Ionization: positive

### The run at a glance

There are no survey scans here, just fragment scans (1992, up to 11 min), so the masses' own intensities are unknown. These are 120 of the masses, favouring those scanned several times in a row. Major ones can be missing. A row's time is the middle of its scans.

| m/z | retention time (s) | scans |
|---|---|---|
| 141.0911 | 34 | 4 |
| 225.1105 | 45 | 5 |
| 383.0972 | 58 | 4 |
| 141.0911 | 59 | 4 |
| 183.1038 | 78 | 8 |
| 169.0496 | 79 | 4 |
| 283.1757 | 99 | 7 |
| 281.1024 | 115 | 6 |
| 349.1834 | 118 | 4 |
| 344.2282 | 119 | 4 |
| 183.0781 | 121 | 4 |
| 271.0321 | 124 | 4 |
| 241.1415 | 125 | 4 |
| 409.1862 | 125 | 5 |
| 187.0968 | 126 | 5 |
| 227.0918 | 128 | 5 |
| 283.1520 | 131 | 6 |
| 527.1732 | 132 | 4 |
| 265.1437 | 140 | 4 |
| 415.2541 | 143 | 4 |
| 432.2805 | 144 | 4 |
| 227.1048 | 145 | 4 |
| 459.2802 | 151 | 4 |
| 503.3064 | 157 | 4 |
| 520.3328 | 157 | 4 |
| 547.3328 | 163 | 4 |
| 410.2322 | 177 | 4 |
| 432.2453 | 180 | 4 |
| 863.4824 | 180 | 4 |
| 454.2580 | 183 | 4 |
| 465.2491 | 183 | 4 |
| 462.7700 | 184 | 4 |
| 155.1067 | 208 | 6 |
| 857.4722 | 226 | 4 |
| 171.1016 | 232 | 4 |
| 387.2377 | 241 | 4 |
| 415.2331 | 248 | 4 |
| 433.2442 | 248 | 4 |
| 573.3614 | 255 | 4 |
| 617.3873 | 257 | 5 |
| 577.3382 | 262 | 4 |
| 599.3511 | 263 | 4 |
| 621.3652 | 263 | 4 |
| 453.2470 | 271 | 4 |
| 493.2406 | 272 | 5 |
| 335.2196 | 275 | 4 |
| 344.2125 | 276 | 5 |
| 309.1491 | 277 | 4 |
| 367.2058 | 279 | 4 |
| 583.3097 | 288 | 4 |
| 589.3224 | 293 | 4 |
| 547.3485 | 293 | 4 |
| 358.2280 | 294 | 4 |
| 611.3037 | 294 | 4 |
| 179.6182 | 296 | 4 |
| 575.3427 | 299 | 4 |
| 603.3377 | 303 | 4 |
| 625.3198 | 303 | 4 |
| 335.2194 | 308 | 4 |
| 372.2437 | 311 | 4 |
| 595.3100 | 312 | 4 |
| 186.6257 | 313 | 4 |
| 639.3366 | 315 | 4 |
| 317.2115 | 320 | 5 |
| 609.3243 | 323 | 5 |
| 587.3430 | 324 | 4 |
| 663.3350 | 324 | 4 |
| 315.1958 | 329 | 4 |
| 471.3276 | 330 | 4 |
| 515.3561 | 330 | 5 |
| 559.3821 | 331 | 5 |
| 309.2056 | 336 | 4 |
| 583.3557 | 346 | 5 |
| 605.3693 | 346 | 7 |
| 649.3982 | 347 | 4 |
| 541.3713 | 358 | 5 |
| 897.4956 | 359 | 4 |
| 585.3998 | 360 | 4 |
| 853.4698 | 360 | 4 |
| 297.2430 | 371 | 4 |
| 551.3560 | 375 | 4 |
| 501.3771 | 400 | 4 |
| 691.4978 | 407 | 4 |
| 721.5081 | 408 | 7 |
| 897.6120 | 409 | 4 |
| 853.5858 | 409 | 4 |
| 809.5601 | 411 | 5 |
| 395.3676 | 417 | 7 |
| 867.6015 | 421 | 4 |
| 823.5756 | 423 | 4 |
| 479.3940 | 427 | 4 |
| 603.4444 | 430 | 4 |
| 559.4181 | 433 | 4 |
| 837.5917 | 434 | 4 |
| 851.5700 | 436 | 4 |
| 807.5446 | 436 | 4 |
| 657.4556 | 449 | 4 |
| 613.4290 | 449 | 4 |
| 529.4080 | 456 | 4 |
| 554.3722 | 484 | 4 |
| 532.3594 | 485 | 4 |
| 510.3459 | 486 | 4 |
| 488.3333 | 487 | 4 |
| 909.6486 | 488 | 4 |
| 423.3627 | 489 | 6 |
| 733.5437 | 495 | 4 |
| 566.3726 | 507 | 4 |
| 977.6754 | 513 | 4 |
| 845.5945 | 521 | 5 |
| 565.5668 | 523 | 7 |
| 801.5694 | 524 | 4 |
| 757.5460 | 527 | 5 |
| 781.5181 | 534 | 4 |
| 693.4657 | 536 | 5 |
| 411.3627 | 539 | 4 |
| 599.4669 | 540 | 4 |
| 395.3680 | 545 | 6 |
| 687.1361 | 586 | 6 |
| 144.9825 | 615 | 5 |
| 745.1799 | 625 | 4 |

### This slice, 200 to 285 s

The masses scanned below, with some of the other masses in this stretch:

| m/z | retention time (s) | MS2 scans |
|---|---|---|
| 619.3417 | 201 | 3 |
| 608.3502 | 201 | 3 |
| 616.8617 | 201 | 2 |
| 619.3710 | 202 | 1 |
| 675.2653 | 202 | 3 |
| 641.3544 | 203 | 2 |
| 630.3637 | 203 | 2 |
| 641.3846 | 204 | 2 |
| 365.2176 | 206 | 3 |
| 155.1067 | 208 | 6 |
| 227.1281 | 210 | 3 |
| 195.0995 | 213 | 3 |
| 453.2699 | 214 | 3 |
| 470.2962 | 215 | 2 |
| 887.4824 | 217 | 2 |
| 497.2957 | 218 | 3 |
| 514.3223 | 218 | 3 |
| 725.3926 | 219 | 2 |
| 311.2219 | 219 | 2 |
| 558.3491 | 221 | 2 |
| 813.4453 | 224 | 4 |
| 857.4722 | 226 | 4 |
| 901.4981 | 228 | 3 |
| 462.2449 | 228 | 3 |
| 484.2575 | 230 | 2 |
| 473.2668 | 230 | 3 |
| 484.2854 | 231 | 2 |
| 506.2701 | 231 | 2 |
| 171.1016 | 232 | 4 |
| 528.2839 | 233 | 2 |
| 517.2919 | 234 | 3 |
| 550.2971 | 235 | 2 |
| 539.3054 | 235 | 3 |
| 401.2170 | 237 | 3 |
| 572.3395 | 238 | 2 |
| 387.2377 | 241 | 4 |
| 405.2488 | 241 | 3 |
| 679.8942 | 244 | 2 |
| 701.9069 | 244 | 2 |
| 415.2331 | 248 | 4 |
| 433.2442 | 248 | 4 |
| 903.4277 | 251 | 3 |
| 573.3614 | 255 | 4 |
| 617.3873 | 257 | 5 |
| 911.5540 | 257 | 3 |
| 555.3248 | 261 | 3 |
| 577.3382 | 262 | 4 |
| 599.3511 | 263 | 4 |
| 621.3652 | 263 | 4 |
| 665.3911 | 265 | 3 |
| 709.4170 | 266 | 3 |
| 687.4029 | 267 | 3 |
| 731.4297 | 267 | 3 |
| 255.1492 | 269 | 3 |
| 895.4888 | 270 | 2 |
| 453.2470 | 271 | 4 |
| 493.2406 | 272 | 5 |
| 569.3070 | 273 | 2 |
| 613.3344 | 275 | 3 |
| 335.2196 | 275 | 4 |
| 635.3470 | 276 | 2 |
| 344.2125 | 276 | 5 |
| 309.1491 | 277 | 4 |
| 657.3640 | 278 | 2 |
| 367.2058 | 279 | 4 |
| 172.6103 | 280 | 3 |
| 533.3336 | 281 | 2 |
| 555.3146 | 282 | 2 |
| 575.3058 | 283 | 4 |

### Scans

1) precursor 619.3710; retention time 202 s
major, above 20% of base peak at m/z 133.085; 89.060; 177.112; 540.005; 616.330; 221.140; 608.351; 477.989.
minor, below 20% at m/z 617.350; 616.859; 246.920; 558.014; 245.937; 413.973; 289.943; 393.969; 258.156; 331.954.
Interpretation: Low-mass fragments fit 89.060 C4H9O2+. Formula: undetermined. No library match.

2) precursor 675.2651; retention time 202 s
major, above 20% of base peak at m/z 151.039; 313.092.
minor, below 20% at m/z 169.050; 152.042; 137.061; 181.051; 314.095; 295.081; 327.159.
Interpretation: [M+H]+ of C34H42O14; a weak lead is COc1cc(CC(CO)C(CO)Cc2ccc(OC3OC(COC(=O)c4ccc(O)c(OC)c4)C(O)C(O)C3O)c(OC)c2)ccc1O or something close to it. (p = 0.52).
Assigned peaks:
151.039 C8H7O3+
169.050 C8H9O4+
295.081 C14H15O7+
313.092 C14H17O8+
327.159 C20H23O4+
Possible structures for C34H42O14 [M+H]+ (probability):
COc1cc(CC(CO)C(CO)Cc2ccc(OC3OC(COC(=O)c4ccc(O)c(OC)c4)C(O)C(O)C3O)c(OC)c2)ccc1O (41%)
not listed (59%)

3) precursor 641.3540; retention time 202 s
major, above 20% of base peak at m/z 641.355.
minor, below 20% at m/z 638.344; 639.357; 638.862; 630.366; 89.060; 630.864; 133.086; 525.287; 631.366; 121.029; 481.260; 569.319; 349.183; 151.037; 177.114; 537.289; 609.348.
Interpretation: Low-mass fragments fit 133.086 C6H13O3+, 89.060 C4H9O2+. Formula: undetermined. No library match.

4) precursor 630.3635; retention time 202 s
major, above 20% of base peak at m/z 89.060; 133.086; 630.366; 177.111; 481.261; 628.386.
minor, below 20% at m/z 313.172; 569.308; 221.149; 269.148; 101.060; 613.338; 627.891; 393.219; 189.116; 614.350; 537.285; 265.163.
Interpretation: Losses from the precursor: NH3 to 613.338. Low-mass fragments fit 133.086 C6H13O3+, 89.060 C4H9O2+. Formula: undetermined. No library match.

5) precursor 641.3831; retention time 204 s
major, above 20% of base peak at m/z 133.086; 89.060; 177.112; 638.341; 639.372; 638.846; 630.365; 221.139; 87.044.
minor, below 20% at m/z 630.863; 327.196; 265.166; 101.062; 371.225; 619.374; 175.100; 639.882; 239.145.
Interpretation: Low-mass fragments fit 133.086 C6H13O3+, 89.060 C4H9O2+, 87.044 C4H7O2+. Formula: undetermined. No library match.

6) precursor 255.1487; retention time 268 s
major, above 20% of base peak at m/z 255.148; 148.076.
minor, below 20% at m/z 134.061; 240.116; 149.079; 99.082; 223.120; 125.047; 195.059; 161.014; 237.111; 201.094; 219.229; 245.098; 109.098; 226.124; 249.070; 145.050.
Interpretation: Ion formula probably C16H19N2O+.

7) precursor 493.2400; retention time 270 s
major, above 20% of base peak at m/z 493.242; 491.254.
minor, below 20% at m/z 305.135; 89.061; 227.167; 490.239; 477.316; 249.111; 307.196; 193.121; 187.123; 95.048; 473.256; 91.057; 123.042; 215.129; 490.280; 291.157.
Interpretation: Ion formula probably C24H38NaO9+. Another ion of the same compound would help confirm this.

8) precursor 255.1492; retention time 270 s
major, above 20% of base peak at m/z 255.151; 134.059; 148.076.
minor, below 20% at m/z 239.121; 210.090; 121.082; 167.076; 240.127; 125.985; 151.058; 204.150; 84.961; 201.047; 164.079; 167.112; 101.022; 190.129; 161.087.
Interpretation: Losses from the precursor: C2H7N to 210.090. Formula: undetermined. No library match.

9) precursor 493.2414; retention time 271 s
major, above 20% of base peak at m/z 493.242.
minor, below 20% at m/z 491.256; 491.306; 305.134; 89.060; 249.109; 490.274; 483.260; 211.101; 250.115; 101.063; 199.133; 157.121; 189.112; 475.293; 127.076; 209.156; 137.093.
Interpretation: Ion formula probably C24H38NaO9+. Another ion of the same compound would help confirm this.

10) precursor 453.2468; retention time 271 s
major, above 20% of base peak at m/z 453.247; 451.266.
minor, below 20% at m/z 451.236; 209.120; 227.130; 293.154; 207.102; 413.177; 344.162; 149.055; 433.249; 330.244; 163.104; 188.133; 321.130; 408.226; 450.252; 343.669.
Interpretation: Losses from the precursor: CH3NO to 408.226. Formula: undetermined. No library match.

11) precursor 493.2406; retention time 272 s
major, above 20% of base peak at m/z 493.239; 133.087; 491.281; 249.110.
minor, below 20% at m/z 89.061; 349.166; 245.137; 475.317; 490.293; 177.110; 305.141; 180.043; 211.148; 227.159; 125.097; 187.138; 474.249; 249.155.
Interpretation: Ion formula probably C24H38NaO9+. Another ion of the same compound would help confirm this.

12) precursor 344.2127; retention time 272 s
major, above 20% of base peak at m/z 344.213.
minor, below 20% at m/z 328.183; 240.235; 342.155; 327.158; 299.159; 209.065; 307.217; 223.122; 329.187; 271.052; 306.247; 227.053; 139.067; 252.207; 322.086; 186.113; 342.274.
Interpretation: Ion formula probably C23H26N3+.

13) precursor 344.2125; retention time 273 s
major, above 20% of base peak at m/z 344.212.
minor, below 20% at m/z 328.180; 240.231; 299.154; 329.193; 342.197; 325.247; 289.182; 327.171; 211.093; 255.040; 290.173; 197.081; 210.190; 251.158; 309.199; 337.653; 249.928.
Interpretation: [M+H]+ of C23H25N3; best candidate, uncertain: Methyl violet 2B free base, CN(C)c1ccc(C(=C2C=CC(=N)C=C2)c2ccc(N(C)C)cc2)cc1.

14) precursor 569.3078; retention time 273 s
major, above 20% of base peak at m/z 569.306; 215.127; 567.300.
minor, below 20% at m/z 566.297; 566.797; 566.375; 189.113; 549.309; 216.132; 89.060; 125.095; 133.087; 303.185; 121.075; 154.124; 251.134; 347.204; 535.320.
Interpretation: Losses from the precursor: H2S to 535.320. Low-mass fragments fit 89.060 C4H9O2+. Formula: undetermined. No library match.

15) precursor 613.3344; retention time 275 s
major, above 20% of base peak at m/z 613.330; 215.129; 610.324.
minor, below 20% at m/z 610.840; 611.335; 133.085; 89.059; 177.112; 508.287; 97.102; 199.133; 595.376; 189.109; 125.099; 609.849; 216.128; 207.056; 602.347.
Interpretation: Low-mass fragments fit 89.059 C4H9O2+. Formula: undetermined. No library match.

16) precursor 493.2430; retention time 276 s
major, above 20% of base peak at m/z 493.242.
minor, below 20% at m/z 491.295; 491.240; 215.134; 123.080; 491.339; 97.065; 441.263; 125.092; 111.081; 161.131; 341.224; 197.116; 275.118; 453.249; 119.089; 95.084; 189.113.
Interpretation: Low-mass fragments fit 111.081 C7H11O+, 97.065 C6H9O+. Formula: undetermined. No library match.

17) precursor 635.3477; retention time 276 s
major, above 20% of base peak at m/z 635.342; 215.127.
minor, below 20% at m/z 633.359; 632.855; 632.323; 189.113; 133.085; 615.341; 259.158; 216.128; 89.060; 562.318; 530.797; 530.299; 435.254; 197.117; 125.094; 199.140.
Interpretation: Losses from the precursor: HF to 615.341. Low-mass fragments fit 89.060 C4H9O2+. Formula: undetermined. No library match.

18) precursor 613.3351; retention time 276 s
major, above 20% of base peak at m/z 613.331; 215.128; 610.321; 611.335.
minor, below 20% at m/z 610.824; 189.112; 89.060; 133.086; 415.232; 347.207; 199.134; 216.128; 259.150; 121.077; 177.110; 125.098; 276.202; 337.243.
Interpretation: Low-mass fragments fit 133.086 C6H13O3+, 89.060 C4H9O2+. Formula: undetermined. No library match.

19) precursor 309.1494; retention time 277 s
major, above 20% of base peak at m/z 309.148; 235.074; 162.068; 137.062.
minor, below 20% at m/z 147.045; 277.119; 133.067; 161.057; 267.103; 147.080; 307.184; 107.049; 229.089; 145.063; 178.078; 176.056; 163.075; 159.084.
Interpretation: Composition C20H21O3+; not identified further. A better scan would help confirm this.

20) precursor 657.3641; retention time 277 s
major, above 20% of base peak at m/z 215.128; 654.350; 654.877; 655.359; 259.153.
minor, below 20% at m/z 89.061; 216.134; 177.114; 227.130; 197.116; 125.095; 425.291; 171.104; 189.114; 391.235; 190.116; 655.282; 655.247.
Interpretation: Ion formula probably C35H54NaO10+. A better scan would help confirm this.

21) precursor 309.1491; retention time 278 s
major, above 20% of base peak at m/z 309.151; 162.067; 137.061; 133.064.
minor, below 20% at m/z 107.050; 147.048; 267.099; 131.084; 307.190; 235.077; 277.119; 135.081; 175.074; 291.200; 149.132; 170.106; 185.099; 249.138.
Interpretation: Low-mass fragments fit 135.081 C9H11O+. Formula: undetermined. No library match.

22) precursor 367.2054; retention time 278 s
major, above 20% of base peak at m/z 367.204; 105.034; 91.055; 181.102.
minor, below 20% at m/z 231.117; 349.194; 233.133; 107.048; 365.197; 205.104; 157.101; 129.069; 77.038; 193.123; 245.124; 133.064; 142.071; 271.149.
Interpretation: Losses from the precursor: H2O to 349.194. Low-mass fragments fit 157.101 C12H13+, 91.055 C7H7+, 77.038 C6H5+. Formula: undetermined. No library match.

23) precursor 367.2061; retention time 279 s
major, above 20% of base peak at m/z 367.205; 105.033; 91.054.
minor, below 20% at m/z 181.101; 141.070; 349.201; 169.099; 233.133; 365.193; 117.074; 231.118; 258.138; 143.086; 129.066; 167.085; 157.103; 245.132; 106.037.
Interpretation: Low-mass fragments fit 143.086 C11H11+, 141.070 C11H9+, 91.054 C7H7+. Formula: undetermined. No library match.

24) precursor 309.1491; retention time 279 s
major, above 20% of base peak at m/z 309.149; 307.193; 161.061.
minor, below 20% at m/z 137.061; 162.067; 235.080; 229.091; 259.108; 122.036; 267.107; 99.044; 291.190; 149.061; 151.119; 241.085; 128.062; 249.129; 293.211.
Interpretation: Ion formula probably C20H21O3+. A better scan would help confirm this.

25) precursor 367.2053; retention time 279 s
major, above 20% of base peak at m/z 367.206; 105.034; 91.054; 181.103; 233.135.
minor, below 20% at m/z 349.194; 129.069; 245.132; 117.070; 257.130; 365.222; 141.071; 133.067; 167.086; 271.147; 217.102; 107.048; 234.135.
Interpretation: Losses from the precursor: H2O to 349.194. Low-mass fragments fit 129.069 C10H9+, 117.070 C9H9+, 91.054 C7H7+. Formula: undetermined. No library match.

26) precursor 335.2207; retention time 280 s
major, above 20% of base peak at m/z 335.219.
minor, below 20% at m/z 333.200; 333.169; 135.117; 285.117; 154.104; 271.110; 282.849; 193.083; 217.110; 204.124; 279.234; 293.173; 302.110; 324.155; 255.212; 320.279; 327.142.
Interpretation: Ion formula probably C18H32NaO4+. A better scan would help confirm this.

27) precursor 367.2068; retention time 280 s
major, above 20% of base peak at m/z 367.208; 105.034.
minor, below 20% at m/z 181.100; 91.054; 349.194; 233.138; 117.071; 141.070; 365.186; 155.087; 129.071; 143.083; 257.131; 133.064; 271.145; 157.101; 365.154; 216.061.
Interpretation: Low-mass fragments fit 157.101 C12H13+, 141.070 C11H9+, 91.054 C7H7+. Formula: undetermined. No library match.

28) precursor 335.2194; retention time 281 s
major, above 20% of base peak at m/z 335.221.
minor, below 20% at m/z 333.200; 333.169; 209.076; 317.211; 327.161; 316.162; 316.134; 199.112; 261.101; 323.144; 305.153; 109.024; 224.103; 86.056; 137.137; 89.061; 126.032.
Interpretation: Formula: undetermined. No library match.

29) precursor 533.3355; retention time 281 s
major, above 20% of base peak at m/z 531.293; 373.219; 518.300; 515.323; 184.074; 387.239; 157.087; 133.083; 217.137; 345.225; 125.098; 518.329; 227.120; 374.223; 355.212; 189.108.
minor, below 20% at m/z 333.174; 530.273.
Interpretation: Losses from the precursor: H2O to 515.323. Formula: undetermined. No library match.

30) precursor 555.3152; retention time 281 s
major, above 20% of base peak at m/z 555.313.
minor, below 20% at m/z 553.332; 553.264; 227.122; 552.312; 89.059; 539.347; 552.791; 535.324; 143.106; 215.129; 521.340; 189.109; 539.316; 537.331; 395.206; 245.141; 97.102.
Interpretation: Ion formula probably C27H48NaO10+. Another ion of the same compound would help confirm this.

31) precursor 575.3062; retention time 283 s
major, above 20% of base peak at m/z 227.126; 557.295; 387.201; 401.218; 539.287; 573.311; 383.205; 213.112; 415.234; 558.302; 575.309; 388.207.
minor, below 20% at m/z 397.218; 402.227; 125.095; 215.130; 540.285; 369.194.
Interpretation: Composition C28H47O12+; not identified further. (p = 0.98). Likely class: Glycerolipids.
Assigned peaks:
125.095 C8H13O+
213.112 C11H17O4+
383.205 C20H31O7+
387.201 C19H31O8+
401.218 C20H33O8+
539.287 C28H43O10+
557.295 C28H45O11+
558.302 C28H46O11+•
575.309 C28H47O12+ precursor

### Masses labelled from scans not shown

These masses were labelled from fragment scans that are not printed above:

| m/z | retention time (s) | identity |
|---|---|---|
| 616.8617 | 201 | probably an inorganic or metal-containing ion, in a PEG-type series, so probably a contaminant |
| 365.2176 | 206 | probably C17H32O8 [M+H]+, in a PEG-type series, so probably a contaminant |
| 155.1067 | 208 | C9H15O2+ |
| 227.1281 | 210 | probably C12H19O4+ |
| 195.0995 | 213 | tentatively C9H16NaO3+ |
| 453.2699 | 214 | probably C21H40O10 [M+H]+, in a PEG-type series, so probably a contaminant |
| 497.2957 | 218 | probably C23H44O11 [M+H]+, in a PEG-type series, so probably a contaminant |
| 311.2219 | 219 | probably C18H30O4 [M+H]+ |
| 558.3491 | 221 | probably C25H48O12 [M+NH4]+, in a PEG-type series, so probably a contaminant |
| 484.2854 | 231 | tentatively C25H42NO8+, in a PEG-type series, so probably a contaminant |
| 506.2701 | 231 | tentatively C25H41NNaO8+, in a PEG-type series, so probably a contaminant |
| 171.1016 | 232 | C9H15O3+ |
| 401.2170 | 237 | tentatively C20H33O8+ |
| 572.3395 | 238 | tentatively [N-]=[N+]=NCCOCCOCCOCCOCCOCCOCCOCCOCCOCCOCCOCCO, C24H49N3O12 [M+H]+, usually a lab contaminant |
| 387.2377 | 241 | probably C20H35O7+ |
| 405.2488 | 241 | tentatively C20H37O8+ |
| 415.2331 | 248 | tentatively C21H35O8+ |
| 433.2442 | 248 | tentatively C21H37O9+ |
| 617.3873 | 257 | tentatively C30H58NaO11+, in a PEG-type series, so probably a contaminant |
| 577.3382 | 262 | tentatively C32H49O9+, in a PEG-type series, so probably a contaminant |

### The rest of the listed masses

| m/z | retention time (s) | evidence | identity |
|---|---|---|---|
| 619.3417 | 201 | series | likely a PEG-type polymer or detergent, in a series with steps of C2H4O |
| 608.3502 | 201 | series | likely a PEG-type polymer or detergent, in a series with steps of C2H4O |
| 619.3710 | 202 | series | likely a PEG-type polymer or detergent, in a series with steps of C2H4O |
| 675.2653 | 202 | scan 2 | tentatively COc1cc(CC(CO)C(CO)Cc2ccc(OC3OC(COC(=O)c4ccc(O)c(OC)c4)C(O)C(O)C3O)c(OC)c2)ccc1O or an isomer, C34H42O14 [M+H]+ |
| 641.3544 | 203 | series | likely a PEG-type polymer or detergent, in a series with steps of C2H4O |
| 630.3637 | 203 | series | likely a PEG-type polymer or detergent, in a series with steps of C2H4O |
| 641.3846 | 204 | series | likely a PEG-type polymer or detergent, in a series with steps of C2H4O |
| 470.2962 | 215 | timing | probably [M+NH4]+ of the molecule that gives 453.2699 (C21H40O10), in a PEG-type series, so probably a contaminant |
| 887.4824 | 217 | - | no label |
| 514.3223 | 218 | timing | probably [M+NH4]+ of the molecule that gives 497.2957 (C23H44O11), in a PEG-type series, so probably a contaminant |
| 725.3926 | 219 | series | likely a PEG-type polymer or detergent, in a series with steps of C2H4O |
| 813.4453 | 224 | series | likely a PEG-type polymer or detergent, in a series with steps of C2H4O |
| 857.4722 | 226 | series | likely a PEG-type polymer or detergent, in a series with steps of C2H4O |
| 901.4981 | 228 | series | likely a PEG-type polymer or detergent, in a series with steps of C2H4O |
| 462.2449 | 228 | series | likely a PEG-type polymer or detergent, in a series with steps of C2H4O |
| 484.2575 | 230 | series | likely a PEG-type polymer or detergent, in a series with steps of C2H4O |
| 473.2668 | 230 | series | likely a PEG-type polymer or detergent, in a series with steps of C2H4O |
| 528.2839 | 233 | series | likely a PEG-type polymer or detergent, in a series with steps of C2H4O |
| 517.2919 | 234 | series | likely a PEG-type polymer or detergent, in a series with steps of C2H4O |
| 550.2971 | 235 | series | likely a PEG-type polymer or detergent, in a series with steps of C2H4O |
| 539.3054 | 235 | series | likely a PEG-type polymer or detergent, in a series with steps of C2H4O |
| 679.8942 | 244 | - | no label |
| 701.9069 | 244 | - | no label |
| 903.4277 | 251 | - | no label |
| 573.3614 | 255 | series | likely a PEG-type polymer or detergent, in a series with steps of C2H4O |
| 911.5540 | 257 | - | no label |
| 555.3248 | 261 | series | likely a PEG-type polymer or detergent, in a series with steps of C2H4O |
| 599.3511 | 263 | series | likely a PEG-type polymer or detergent, in a series with steps of C2H4O |
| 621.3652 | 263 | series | likely a PEG-type polymer or detergent, in a series with steps of C2H4O |
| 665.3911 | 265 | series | likely a PEG-type polymer or detergent, in a series with steps of C2H4O |
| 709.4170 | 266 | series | likely a PEG-type polymer or detergent, in a series with steps of C2H4O |
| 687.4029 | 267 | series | likely a PEG-type polymer or detergent, in a series with steps of C2H4O |
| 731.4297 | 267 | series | likely a PEG-type polymer or detergent, in a series with steps of C2H4O |
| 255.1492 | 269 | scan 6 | tentatively C16H19N2O+ |
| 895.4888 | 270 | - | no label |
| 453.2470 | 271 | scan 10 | no label |
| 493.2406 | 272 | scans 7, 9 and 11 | tentatively C24H38NaO9+ |
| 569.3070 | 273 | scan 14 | no label |
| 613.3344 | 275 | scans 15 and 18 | no label |
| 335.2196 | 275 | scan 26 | tentatively C18H32NaO4+ |
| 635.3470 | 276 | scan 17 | no label |
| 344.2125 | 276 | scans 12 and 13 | tentatively Methyl violet 2B free base, C23H25N3 [M+H]+, usually a lab contaminant |
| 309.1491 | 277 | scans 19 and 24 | probably C20H21O3+ |
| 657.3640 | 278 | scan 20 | tentatively C35H54NaO10+ |
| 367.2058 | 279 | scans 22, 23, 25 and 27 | no label |
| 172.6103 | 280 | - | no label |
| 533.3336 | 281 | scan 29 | no label |
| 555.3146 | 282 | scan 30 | tentatively C27H48NaO10+ |
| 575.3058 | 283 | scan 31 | C28H47O12+ |

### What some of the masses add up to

- At 214 s, 2 masses probably come from one molecule, C21H40O10, in a PEG-type series, so probably a contaminant: 453.2699 [M+H]+ and 470.2962 [M+NH4]+.
- At 218 s, 2 masses probably come from one molecule, C23H44O11, in a PEG-type series, so probably a contaminant: 497.2957 [M+H]+ and 514.3223 [M+NH4]+.